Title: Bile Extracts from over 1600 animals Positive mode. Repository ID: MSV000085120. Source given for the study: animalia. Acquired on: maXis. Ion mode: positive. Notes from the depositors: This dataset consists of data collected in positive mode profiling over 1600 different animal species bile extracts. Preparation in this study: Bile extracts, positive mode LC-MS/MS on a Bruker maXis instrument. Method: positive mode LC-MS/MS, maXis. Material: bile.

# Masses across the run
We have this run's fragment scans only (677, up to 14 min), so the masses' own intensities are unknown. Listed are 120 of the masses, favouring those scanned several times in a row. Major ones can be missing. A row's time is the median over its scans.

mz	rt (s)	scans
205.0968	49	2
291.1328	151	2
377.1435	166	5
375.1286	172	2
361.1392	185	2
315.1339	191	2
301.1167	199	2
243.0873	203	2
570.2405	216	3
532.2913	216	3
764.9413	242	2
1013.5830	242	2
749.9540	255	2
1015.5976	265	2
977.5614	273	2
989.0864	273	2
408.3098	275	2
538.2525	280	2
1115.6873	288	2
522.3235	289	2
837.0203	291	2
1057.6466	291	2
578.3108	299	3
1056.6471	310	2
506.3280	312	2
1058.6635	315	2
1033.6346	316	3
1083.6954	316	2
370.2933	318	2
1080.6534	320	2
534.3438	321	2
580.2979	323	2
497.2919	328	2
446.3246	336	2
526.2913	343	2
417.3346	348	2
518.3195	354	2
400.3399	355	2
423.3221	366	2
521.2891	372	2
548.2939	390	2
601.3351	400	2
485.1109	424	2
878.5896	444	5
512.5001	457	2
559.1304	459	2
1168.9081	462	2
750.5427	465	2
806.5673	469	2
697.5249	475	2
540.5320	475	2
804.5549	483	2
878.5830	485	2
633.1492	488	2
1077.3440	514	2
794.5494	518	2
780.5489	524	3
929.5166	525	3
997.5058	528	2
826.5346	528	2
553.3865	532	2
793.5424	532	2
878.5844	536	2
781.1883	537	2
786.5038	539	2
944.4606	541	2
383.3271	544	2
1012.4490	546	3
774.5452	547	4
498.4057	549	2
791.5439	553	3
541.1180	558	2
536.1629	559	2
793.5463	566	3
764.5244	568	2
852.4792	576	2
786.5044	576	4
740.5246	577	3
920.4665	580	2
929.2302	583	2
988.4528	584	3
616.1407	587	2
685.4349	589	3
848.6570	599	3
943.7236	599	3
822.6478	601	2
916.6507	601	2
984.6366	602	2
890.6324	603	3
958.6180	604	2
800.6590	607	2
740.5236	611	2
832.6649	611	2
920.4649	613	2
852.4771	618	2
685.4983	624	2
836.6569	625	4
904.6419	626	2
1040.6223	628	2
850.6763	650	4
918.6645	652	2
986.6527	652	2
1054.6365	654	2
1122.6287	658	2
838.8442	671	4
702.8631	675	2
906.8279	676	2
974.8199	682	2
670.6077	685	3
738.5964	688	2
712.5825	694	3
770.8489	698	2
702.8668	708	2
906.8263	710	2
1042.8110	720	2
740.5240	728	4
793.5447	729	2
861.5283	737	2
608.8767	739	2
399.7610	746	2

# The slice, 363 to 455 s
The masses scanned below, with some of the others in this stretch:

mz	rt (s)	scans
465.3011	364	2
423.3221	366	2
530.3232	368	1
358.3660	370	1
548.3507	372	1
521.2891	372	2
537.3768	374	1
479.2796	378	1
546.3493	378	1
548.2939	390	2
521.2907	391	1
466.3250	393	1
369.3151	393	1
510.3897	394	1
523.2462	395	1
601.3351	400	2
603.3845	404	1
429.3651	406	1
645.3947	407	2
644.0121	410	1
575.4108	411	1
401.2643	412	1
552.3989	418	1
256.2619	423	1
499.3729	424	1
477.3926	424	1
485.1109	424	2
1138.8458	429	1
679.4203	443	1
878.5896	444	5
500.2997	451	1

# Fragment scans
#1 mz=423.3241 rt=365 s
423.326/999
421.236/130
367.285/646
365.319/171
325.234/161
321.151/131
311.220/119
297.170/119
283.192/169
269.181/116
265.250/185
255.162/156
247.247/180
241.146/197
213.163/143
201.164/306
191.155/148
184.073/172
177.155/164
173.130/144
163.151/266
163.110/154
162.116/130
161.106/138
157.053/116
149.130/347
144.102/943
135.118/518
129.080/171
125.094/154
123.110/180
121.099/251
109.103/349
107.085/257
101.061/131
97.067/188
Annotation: Tentative composition C29H43O2+. A better scan would help confirm this. Some main peaks are unassigned, so the spectrum may be mixed.

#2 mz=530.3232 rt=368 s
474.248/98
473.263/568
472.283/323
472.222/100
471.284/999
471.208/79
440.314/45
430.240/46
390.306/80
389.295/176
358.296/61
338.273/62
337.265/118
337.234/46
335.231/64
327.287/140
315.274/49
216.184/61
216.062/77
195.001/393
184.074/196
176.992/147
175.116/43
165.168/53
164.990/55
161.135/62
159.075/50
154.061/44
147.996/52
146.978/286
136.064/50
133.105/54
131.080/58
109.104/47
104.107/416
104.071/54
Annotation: Tentatively the lipid LPE 22:4 (C27H48NO7P, [M+H]+). A better scan would help confirm this. Estimated probability 0.58.
Fragment ions: 473.263 C24H42O7P+ (loss of C3H7N); 472.283 C24H43NO6P+ (loss of C3H6O); 471.284 C25H44O6P+ (loss of C2H5NO); 358.296 C20H40NO4+; 337.234 C20H33O4+; 327.287 C20H39O3+; 216.062 C5H15NO6P+; 154.061 C4H13NO3P+; 104.107 C5H14NO+; 104.071 C4H10NO2+

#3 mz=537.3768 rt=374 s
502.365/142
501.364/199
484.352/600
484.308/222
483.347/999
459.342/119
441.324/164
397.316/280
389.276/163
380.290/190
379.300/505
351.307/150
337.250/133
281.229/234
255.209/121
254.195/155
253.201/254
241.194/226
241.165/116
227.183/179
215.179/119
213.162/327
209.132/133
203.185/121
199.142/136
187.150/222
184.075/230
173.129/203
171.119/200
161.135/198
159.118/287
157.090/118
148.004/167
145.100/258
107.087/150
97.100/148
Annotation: Precursor loses 3 H2O to 483.347. Fragments with one fitting formula: 107.087 C8H11+, 97.100 C7H13+. No formula scored well. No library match.

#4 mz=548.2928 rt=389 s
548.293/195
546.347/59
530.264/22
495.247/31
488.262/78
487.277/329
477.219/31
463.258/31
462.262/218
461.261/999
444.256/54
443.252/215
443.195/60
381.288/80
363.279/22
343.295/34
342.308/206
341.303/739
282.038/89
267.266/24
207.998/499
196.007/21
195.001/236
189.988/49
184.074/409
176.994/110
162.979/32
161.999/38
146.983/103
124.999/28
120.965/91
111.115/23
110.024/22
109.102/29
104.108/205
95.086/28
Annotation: Tentatively the lipid LPS 18:0 (C24H48NO9P, [M+Na]+). Estimated probability 0.58.
Fragment ions: 548.293 C24H48NNaO9P+ precursor; 487.277 C23H45NaO7P+ (loss of CH3NO2); 341.303 C21H41O3+; 104.108 C5H14NO+

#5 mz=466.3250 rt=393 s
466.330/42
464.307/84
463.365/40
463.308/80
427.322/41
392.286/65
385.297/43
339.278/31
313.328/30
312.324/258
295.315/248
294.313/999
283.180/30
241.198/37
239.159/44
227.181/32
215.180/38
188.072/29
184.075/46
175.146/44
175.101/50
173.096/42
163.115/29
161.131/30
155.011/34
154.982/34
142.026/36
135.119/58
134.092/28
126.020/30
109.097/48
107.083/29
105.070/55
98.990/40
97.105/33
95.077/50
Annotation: C23H49NO6P+; most likely C23H48NO6P as [M+H]+. No structure assigned. Estimated probability 0.90. Class: Glycerophospholipids.
Fragment ions: 466.330 C23H49NO6P+ precursor; 427.322 C21H48O6P+ (loss of C2HN); 312.324 C20H42NO+; 294.313 C20H40N+; 175.146 C13H19+; 173.096 C12H13O+; 105.070 C8H9+
Ranked candidates for C23H48NO6P [M+H]+: CCCCCCCCC=CCCCCCCCCNCCOP(=O)(O)OCC(O)CO (in silico): 9%; something else: 91%

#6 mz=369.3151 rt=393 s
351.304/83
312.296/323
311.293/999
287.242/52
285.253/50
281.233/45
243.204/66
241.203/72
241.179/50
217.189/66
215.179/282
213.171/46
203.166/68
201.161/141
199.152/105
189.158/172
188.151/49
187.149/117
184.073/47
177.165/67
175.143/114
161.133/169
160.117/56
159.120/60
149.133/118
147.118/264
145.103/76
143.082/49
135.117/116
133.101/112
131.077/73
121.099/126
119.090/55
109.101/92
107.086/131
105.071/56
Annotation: Ion formula C26H41O+; adduct and structure open. A better scan would help confirm this. Some main peaks are unassigned, so the spectrum may be mixed.

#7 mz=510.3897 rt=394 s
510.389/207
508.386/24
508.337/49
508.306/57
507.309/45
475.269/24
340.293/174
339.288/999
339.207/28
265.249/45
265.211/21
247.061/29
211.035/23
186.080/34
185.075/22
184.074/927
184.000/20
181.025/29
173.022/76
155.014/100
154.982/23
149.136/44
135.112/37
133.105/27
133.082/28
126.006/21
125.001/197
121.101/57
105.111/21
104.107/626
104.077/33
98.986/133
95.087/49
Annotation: Ion formula C26H57NO6P+; adduct and structure open. Estimated probability 1.00.
Fragment ions: 510.389 C26H57NO6P+ precursor; 125.001 C2H6O4P+; 121.101 C9H13+; 104.107 C5H14NO+; 95.087 C7H11+

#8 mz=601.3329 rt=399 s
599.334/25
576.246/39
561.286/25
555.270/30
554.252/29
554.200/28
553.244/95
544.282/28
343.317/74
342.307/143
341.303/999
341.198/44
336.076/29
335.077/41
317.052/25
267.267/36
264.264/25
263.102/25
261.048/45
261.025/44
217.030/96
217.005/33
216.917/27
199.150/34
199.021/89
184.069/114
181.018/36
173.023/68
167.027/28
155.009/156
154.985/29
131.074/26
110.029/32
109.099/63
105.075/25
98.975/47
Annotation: Probably LPI 18:0, C27H53O12P, as [M+H]+. Estimated probability 0.76.
Fragment ions: 343.317 C21H43O3+; 341.303 C21H41O3+; 335.077 C9H20O11P+; 261.025 C9H9O9+; 199.021 C8H7O6+; 155.009 C3H8O5P+

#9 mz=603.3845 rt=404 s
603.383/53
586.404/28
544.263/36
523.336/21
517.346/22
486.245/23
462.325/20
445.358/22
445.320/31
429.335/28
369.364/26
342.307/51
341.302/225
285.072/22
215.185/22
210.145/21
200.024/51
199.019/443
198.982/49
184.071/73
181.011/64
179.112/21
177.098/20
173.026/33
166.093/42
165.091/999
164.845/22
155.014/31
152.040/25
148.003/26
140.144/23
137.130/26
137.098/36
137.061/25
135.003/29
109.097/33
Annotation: Tentative composition C33H56NaO8+. A better scan would help confirm this. Estimated probability 0.78.
Fragment ions: 603.383 C33H56NaO8+ precursor; 341.302 C21H41O3+; 165.091 C10H13O2+

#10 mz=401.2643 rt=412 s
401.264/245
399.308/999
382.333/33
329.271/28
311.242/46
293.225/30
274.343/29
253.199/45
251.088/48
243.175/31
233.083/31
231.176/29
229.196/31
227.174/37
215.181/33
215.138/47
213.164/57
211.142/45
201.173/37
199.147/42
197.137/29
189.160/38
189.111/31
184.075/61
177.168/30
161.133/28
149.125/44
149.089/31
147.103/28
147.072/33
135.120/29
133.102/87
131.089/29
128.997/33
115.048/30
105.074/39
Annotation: Tentative composition C25H37O4+. A better scan would help confirm this. Some main peaks are unassigned, so the spectrum may be mixed.

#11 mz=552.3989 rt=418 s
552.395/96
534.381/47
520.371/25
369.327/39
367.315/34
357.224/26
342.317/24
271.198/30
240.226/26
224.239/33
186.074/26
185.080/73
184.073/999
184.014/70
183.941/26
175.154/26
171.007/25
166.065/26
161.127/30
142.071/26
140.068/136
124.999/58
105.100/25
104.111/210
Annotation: C28H59NO7P+; most likely C28H58NO7P as [M+H]+. No structure assigned. Estimated probability 0.95. Class: Glycerophospholipids.
Fragment ions: 552.395 C28H59NO7P+ precursor; 185.080 C9H13O4+; 184.073 C5H15NO4P+; 184.014 C7H7NO3P+; 124.999 C2H6O4P+

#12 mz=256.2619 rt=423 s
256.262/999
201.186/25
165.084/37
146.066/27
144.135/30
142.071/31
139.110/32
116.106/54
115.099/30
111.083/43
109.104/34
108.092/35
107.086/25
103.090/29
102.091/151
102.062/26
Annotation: C16H34NO+; most likely C16H33NO as [M+H]+. No structure assigned. A better scan would help confirm this. Estimated probability 0.71.
Fragment ions: 256.262 C16H34NO+ precursor; 139.110 C9H15O+; 116.106 C6H14NO+; 107.086 C8H11+; 102.091 C5H12NO+
Ranked candidates for C16H33NO [M+H]+: N-undecylpentanamide, CCCCCCCCCCCNC(=O)CCCC: 12%; N-ethyltetradecanamide, CCCCCCCCCCCCCC(=O)NCC: 4%; N-(9-methyldecyl)pentanamide, CCCCC(=O)NCCCCCCCCC(C)C: 3%; something else: 81%

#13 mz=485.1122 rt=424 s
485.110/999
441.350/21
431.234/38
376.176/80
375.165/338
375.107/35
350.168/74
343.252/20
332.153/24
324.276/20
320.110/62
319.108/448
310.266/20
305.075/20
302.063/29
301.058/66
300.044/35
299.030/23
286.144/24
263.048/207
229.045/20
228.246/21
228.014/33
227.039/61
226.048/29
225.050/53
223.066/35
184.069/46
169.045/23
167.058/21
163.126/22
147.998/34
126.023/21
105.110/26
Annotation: Tentative composition C23H21F3N2NaO3S+. Another ion of the same compound would help confirm this.

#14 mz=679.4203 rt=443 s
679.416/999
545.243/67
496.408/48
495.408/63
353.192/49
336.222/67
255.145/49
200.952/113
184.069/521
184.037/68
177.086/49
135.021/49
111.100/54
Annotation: Tentative composition C39H60NaO8+. A better scan would help confirm this. Estimated probability 0.81.
Fragment ions: 679.416 C39H60NaO8+ precursor; 495.408 C30H55O5+; 255.145 C10H23O7+

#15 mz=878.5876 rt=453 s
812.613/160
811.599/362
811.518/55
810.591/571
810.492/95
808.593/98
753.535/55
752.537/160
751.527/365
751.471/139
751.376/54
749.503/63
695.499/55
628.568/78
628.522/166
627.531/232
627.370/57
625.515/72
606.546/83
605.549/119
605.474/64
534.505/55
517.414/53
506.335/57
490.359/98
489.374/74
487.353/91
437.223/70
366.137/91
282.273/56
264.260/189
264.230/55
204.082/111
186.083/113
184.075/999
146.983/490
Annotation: Tentative composition C47H86NNaO10P+. Another ion of the same compound would help confirm this. Estimated probability 0.79.

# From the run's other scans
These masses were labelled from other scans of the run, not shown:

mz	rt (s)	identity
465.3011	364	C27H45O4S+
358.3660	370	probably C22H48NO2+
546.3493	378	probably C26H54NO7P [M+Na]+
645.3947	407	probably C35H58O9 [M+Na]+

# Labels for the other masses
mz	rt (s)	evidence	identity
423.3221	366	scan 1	tentatively C29H43O2+ (the spectrum may be mixed)
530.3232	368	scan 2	tentatively LPE 22:4, C27H48NO7P [M+H]+
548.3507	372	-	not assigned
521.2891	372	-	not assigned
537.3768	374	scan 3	not assigned
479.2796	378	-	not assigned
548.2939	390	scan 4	tentatively LPS 18:0, C24H48NO9P [M+Na]+
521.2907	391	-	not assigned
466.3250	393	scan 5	probably C23H48NO6P [M+H]+
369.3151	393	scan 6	probably C26H41O+ (the spectrum may be mixed)
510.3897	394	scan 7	C26H57NO6P+
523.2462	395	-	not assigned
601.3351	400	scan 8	likely LPI 18:0, C27H53O12P [M+H]+
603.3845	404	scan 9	tentatively C33H56NaO8+
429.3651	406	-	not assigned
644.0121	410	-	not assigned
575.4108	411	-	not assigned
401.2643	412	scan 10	tentatively C25H37O4+ (the spectrum may be mixed)
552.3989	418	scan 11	probably C28H58NO7P [M+H]+
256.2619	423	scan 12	probably C16H33NO [M+H]+
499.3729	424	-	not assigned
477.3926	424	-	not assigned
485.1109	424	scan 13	tentatively C23H21F3N2NaO3S+
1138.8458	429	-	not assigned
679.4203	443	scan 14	tentatively C39H60NaO8+
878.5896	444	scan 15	tentatively C47H86NNaO10P+
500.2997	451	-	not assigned